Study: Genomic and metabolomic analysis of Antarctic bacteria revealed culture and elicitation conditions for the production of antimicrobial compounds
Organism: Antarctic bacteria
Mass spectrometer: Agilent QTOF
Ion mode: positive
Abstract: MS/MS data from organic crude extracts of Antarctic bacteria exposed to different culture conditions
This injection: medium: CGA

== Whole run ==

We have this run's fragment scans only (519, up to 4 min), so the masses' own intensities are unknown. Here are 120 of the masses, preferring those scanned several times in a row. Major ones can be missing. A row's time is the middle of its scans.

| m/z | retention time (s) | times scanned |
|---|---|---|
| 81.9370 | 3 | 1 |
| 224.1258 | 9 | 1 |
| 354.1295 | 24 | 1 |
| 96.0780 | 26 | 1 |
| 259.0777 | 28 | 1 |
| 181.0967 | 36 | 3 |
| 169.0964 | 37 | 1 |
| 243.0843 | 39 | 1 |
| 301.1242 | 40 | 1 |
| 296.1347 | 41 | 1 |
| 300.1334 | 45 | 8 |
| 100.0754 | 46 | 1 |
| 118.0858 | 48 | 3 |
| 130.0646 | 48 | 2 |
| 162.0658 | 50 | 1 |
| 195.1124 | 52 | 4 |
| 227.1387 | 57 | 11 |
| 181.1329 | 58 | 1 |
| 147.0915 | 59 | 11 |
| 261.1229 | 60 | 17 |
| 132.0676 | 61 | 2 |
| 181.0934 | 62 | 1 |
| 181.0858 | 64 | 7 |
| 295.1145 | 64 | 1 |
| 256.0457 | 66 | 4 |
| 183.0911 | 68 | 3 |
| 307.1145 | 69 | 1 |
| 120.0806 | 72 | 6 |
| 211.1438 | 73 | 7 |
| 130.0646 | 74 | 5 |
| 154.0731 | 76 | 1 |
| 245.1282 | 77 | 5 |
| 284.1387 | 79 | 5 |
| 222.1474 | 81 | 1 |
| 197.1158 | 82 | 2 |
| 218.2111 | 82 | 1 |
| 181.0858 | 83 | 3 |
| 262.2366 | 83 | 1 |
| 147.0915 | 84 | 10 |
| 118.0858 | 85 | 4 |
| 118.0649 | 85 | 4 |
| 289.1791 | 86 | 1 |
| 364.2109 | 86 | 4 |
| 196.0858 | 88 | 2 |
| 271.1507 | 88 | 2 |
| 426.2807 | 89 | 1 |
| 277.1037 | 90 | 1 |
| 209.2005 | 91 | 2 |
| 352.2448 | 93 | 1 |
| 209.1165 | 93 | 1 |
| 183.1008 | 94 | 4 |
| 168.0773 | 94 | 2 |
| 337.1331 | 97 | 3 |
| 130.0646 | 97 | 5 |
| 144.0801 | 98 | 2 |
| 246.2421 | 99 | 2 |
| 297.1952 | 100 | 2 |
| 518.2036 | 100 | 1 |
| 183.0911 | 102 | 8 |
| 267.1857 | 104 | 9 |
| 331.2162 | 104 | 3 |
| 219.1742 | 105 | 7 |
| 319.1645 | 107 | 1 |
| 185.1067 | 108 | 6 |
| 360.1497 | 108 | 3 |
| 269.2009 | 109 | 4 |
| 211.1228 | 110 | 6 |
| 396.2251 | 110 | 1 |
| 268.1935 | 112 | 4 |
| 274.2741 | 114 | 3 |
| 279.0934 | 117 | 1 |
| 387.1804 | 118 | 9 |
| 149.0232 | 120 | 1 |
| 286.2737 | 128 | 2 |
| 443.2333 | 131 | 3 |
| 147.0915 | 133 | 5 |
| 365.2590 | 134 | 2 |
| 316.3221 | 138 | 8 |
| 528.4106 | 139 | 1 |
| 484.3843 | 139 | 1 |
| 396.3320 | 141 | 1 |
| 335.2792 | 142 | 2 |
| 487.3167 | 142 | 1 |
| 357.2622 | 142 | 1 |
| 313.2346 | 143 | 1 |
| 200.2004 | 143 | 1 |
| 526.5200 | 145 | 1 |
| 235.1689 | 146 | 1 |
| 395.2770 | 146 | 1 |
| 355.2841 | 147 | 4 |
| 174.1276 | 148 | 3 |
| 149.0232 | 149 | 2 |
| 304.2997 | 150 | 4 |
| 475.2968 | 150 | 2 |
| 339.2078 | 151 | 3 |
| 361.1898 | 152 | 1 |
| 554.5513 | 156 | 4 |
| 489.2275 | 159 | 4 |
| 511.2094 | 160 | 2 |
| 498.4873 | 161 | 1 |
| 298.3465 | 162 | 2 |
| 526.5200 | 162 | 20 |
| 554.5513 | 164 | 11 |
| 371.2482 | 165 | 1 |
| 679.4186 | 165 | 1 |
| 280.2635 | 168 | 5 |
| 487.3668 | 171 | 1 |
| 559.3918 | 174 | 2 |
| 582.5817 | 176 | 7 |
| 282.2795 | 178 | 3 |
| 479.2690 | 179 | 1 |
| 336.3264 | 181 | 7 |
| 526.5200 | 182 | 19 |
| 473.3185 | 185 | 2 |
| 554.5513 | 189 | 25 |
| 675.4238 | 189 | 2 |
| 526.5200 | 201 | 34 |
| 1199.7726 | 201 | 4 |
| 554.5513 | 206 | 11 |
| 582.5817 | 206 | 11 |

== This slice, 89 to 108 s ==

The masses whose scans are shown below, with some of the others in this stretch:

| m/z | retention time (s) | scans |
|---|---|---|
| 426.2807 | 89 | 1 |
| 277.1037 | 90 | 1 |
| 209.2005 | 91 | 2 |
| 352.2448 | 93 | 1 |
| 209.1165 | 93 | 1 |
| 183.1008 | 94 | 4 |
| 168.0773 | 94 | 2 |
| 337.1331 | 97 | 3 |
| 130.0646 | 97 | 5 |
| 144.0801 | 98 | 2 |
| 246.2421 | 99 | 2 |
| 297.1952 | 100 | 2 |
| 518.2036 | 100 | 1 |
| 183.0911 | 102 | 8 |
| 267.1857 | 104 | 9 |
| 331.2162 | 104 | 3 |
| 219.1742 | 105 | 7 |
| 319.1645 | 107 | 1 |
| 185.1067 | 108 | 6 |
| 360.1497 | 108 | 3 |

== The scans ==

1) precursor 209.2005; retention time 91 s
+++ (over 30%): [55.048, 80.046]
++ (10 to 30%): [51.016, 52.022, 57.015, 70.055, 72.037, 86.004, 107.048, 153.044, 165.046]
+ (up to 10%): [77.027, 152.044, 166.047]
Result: Tentative composition C13H25N2+. A better scan would help confirm this. Much of the strong signal is not assigned to this ion.

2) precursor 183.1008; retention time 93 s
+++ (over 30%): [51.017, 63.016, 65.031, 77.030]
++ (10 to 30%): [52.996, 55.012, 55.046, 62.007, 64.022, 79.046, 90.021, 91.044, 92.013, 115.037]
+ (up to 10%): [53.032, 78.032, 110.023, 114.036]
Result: Tentative composition C10H15O3+. A better scan would help confirm this. Much of the strong signal is not assigned to this ion.

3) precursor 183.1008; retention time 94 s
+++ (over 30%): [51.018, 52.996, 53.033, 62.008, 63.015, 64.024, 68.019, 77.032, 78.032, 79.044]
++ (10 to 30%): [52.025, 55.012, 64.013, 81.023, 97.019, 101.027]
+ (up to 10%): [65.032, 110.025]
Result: Composition C10H15O3+; not identified further. A better scan would help confirm this. Much of the strong signal is not assigned to this ion.

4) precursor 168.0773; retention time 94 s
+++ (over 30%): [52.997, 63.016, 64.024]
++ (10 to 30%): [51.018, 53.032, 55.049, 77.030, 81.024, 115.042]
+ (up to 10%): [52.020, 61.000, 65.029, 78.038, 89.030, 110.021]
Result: Tentative composition C7H10N3O2+. A better scan would help confirm this. Much of the strong signal is not assigned to this ion.

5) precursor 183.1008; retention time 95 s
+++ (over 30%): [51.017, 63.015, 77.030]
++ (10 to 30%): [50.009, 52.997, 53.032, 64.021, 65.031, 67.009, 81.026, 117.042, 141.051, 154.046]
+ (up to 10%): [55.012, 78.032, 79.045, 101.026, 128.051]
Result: Tentative composition C10H15O3+. A better scan would help confirm this. Much of the strong signal is not assigned to this ion.

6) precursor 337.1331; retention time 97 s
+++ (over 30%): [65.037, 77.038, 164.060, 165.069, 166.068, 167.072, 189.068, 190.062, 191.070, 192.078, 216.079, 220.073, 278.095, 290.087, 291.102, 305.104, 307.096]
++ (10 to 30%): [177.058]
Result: Unassigned.

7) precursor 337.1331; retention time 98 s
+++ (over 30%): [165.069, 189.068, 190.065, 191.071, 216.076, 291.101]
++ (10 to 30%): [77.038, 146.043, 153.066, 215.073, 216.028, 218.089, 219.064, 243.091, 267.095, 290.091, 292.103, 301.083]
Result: Unassigned.

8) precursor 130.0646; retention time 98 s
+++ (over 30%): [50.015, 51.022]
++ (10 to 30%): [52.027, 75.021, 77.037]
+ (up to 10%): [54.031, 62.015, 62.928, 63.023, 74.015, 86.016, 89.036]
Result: C9H7N, seen as [M+H]+. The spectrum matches Quinoline, c1ccc2ncccc2c1 (MSI level 2).
Assigned peaks:
- 77.037 C6H5+ phenyl
- 63.023 C5H3+ (C4H5N lost)
- 51.022 C4H3+ (C5H5N lost)

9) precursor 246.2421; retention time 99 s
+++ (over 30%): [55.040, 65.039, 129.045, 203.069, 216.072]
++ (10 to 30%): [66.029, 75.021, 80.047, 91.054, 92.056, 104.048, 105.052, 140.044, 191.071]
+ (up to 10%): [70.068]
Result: Tentative composition C14H32NO2+. A better scan would help confirm this. Much of the strong signal is not assigned to this ion.

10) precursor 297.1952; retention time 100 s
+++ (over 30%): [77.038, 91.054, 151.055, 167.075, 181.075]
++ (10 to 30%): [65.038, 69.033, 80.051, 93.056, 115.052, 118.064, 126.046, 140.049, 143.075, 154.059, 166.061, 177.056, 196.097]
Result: C19H25N2O+; most likely C19H24N2O as [M+H]+. No structure assigned. A better scan would help confirm this.
Assigned peaks:
- 181.075 C12H9N2+ (C7H16O lost)
- 151.055 C12H7+ (C7H18N2O lost)
- 140.049 C10H6N+ (C9H19NO lost)
- 118.064 C8H8N+ (C11H17NO lost)
- 91.054 C7H7+
- 77.038 C6H5+
- 69.033 C4H5O+
- 65.038 C5H5+

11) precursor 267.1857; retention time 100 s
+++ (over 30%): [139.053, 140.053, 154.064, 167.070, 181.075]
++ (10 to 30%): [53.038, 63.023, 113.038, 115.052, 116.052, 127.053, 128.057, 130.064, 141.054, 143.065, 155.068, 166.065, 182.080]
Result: Likely calcium adduct ion: CaC14H29NO+.

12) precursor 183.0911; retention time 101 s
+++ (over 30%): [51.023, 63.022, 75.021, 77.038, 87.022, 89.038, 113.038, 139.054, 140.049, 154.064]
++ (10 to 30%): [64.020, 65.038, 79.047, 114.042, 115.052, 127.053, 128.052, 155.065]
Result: C12H11N2+; most likely C12H10N2 as [M+H]+. No structure assigned.
Assigned peaks:
- 154.064 C11H8N+ (CH3N lost)
- 140.049 C10H6N+ (C2H5N lost)
- 139.054 C11H7+ (CH4N2 lost)
- 127.053 C10H7+ (C2H4N2 lost)
- 113.038 C9H5+ (C3H6N2 lost)
- 89.038 C7H5+ (C5H6N2 lost)
- 77.038 C6H5+ (C6H6N2 lost)
- 65.038 C5H5+ (C7H6N2 lost)
- 64.020 C4H2N+ (C8H9N lost)
- 63.022 C5H3+ (C7H8N2 lost)
- 51.023 C4H3+ (C8H8N2 lost)

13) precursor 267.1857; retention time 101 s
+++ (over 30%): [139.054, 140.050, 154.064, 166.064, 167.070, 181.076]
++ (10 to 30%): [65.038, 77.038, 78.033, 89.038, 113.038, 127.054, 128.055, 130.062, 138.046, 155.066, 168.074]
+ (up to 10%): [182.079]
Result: Likely calcium adduct ion: CaC14H29NO+.

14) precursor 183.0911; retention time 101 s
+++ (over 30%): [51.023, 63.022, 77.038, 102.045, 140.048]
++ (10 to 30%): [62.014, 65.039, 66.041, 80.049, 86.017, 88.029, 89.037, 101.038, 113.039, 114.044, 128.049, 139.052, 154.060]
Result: C12H11N2+; most likely C12H10N2 as [M+H]+. No structure assigned.
Candidates for C12H10N2 [M+H]+, with the chance of each:
- 5,10-dihydrophenazine, c1ccc2c(c1)Nc1ccccc1N2: 0.07
- 9H-carbazol-3-amine, Nc1ccc2[nH]c3ccccc3c2c1: 0.05
- something else: 0.88
Assigned peaks:
- 140.048 C10H6N+ (C2H5N lost)
- 128.049 C9H6N+ (C3H5N lost)
- 113.039 C9H5+ (C3H6N2 lost)
- 101.038 C8H5+ (C4H6N2 lost)
- 89.037 C7H5+ (C5H6N2 lost)
- 80.049 C5H6N+ (C7H5N lost)
- 77.038 C6H5+ (C6H6N2 lost)
- 65.039 C5H5+ (C7H6N2 lost)
- 63.022 C5H3+ (C7H8N2 lost)
- 51.023 C4H3+ (C8H8N2 lost)

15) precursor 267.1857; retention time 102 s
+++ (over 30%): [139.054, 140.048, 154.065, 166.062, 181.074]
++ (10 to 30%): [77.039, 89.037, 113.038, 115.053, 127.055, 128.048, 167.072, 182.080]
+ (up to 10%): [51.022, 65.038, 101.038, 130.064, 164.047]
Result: Likely calcium adduct ion: CaC14H29NO+.

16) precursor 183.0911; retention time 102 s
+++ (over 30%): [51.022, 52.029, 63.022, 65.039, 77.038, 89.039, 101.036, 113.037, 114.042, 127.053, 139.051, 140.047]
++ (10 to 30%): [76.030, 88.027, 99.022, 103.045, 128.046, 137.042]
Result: C12H11N2+; most likely C12H10N2 as [M+H]+. No structure assigned.
Candidates for C12H10N2 [M+H]+, with the chance of each:
- 5,10-dihydrophenazine, c1ccc2c(c1)Nc1ccccc1N2: 0.07
- 9H-carbazol-3-amine, Nc1ccc2[nH]c3ccccc3c2c1: 0.05
- something else: 0.88
Assigned peaks:
- 127.053 C10H7+ (C2H4N2 lost)
- 113.037 C9H5+ (C3H6N2 lost)
- 89.039 C7H5+ (C5H6N2 lost)
- 77.038 C6H5+ (C6H6N2 lost)
- 65.039 C5H5+ (C7H6N2 lost)
- 63.022 C5H3+ (C7H8N2 lost)
- 51.022 C4H3+ (C8H8N2 lost)

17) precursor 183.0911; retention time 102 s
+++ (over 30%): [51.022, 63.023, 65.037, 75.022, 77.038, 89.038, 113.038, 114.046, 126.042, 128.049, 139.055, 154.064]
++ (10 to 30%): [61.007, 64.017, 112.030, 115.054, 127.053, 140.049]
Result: C12H11N2+; most likely C12H10N2 as [M+H]+. No structure assigned.
Candidates for C12H10N2 [M+H]+, with the chance of each:
- 5,10-dihydrophenazine, c1ccc2c(c1)Nc1ccccc1N2: 0.22
- something else: 0.78
Assigned peaks:
- 154.064 C11H8N+ (CH3N lost)
- 140.049 C10H6N+ (C2H5N lost)
- 139.055 C11H7+ (CH4N2 lost)
- 128.049 C9H6N+ (C3H5N lost)
- 127.053 C10H7+ (C2H4N2 lost)
- 115.054 C9H7+ (C3H4N2 lost)
- 113.038 C9H5+ (C3H6N2 lost)
- 89.038 C7H5+ (C5H6N2 lost)
- 77.038 C6H5+ (C6H6N2 lost)
- 65.037 C5H5+ (C7H6N2 lost)
- 64.017 C4H2N+ (C8H9N lost)
- 63.023 C5H3+ (C7H8N2 lost)
- 51.022 C4H3+ (C8H8N2 lost)

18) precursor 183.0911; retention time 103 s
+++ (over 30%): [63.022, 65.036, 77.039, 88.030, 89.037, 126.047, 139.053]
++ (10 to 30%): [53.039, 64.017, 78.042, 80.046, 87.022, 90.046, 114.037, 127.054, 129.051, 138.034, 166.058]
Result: C12H11N2+; most likely C12H10N2 as [M+H]+. No structure assigned.
Candidates for C12H10N2 [M+H]+, with the chance of each:
- 5,10-dihydrophenazine, c1ccc2c(c1)Nc1ccccc1N2: 0.10
- something else: 0.90
Assigned peaks:
- 139.053 C11H7+ (CH4N2 lost)
- 127.054 C10H7+ (C2H4N2 lost)
- 89.037 C7H5+ (C5H6N2 lost)
- 77.039 C6H5+ (C6H6N2 lost)
- 64.017 C4H2N+ (C8H9N lost)
- 63.022 C5H3+ (C7H8N2 lost)
- 53.039 C4H5+ (C8H6N2 lost)

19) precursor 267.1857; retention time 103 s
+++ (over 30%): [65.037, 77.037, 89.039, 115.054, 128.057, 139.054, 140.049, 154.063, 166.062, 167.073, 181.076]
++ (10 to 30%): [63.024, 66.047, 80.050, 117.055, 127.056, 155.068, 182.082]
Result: Likely calcium adduct ion: CaC14H29NO+.

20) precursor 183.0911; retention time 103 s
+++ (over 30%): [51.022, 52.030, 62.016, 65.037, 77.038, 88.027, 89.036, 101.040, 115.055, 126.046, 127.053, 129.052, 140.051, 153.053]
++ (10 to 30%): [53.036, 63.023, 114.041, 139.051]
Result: C12H11N2+; most likely C12H10N2 as [M+H]+. No structure assigned. A better scan would help confirm this.
Candidates for C12H10N2 [M+H]+, with the chance of each:
- 5,10-dihydrophenazine, c1ccc2c(c1)Nc1ccccc1N2: 0.20
- something else: 0.80
Assigned peaks:
- 140.051 C10H6N+ (C2H5N lost)
- 127.053 C10H7+ (C2H4N2 lost)
- 115.055 C9H7+ (C3H4N2 lost)
- 101.040 C8H5+ (C4H6N2 lost)
- 77.038 C6H5+ (C6H6N2 lost)
- 65.037 C5H5+ (C7H6N2 lost)
- 63.023 C5H3+ (C7H8N2 lost)
- 51.022 C4H3+ (C8H8N2 lost)

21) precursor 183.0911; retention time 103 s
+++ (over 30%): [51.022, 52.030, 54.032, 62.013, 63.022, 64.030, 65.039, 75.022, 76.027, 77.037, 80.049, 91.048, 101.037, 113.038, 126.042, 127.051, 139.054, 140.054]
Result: C12H11N2+; most likely C12H10N2 as [M+H]+. No structure assigned.
Candidates for C12H10N2 [M+H]+, with the chance of each:
- 5,10-dihydrophenazine, c1ccc2c(c1)Nc1ccccc1N2: 0.22
- something else: 0.78
Assigned peaks:
- 139.054 C11H7+ (CH4N2 lost)
- 113.038 C9H5+ (C3H6N2 lost)
- 80.049 C5H6N+ (C7H5N lost)
- 77.037 C6H5+ (C6H6N2 lost)
- 65.039 C5H5+ (C7H6N2 lost)
- 63.022 C5H3+ (C7H8N2 lost)
- 54.032 C3H4N+ (C9H7N lost)
- 51.022 C4H3+ (C8H8N2 lost)

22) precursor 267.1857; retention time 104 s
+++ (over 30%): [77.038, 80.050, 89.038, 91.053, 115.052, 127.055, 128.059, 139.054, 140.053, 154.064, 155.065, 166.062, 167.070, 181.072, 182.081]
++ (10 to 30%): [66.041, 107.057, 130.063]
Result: Likely calcium adduct ion: CaC14H29NO+.

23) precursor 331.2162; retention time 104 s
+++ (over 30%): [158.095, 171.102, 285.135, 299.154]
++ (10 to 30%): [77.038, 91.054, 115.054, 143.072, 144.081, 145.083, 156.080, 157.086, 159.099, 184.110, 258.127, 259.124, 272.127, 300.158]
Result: Tentative composition C23H27N2+.
Assigned peaks:
- 259.124 C18H15N2+ (C5H12 lost)
- 258.127 C19H16N+ (C4H11N lost)
- 184.110 C13H14N+ (C10H13N lost)
- 158.095 C11H12N+ (C12H15N lost)
- 156.080 C11H10N+ (C12H17N lost)
- 144.081 C10H10N+ (C13H17N lost)
- 115.054 C9H7+
- 91.054 C7H7+
- 77.038 C6H5+

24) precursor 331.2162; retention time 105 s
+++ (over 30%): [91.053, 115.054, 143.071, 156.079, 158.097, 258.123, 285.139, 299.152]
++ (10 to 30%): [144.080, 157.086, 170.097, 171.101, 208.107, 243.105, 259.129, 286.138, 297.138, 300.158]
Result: Tentatively CN1C(=CC2=[N+](C)c3ccccc3C2(C)C)C(C)(C)c2ccccc21 (C23H27N2, [M]+). Much of the strong signal is not assigned to this ion.

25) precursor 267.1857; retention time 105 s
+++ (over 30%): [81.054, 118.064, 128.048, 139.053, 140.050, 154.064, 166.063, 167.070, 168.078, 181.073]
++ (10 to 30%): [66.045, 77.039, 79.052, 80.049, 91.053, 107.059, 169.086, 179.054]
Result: Composition C18H23N2+; not identified further. A better scan would help confirm this.
Assigned peaks:
- 154.064 C11H8N+ (C7H15N lost)
- 140.050 C10H6N+ (C8H17N lost)
- 139.053 C11H7+ (C7H16N2 lost)
- 128.048 C9H6N+ (C9H17N lost)
- 118.064 C8H8N+ (C10H15N lost)
- 107.059 C6H7N2+ (C12H16 lost)
- 91.053 C7H7+ (C11H16N2 lost)
- 80.049 C5H6N+ (C13H17N lost)
- 77.039 C6H5+ (C12H18N2 lost)

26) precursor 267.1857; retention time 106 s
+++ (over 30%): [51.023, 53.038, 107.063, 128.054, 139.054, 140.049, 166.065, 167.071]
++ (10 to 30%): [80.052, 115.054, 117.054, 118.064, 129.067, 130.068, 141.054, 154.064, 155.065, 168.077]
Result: Likely calcium adduct ion: CaC14H29NO+.

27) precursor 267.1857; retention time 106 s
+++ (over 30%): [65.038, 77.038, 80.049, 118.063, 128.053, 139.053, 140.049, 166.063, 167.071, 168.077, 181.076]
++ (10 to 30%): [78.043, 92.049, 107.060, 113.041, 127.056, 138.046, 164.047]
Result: Composition C18H23N2+; not identified further. A better scan would help confirm this.
Assigned peaks:
- 181.076 C12H9N2+ (C6H14 lost)
- 166.063 C12H8N+ (C6H15N lost)
- 140.049 C10H6N+ (C8H17N lost)
- 139.053 C11H7+ (C7H16N2 lost)
- 107.060 C6H7N2+ (C12H16 lost)
- 92.049 C6H6N+ (C12H17N lost)
- 80.049 C5H6N+ (C13H17N lost)
- 77.038 C6H5+ (C12H18N2 lost)
- 65.038 C5H5+

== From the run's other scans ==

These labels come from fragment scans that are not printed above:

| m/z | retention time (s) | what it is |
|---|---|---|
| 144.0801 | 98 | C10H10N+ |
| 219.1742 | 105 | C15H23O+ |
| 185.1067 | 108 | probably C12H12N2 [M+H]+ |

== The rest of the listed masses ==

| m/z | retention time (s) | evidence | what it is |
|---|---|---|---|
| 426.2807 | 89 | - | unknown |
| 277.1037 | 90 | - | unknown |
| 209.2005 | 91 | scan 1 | tentatively C13H25N2+ (the spectrum may be mixed) |
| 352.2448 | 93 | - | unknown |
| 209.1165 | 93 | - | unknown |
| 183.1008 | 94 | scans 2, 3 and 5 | tentatively C10H15O3+ (the spectrum may be mixed) |
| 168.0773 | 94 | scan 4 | tentatively C7H10N3O2+ (the spectrum may be mixed) |
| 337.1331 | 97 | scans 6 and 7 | unknown |
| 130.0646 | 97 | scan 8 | putatively Quinoline, C9H7N [M+H]+ |
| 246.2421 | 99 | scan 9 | tentatively C14H32NO2+ (the spectrum may be mixed) |
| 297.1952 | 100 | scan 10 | probably C19H24N2O [M+H]+ |
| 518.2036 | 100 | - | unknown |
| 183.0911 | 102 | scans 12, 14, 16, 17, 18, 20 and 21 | probably C12H10N2 [M+H]+ |
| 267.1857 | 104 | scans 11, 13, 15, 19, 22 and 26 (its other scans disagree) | probably a calcium adduct ion |
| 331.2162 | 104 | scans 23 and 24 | tentatively CN1C(=CC2=[N+](C)c3ccccc3C2(C)C)C(C)(C)c2ccccc21, C23H27N2 [M]+ (the spectrum may be mixed), usually a lab contaminant |
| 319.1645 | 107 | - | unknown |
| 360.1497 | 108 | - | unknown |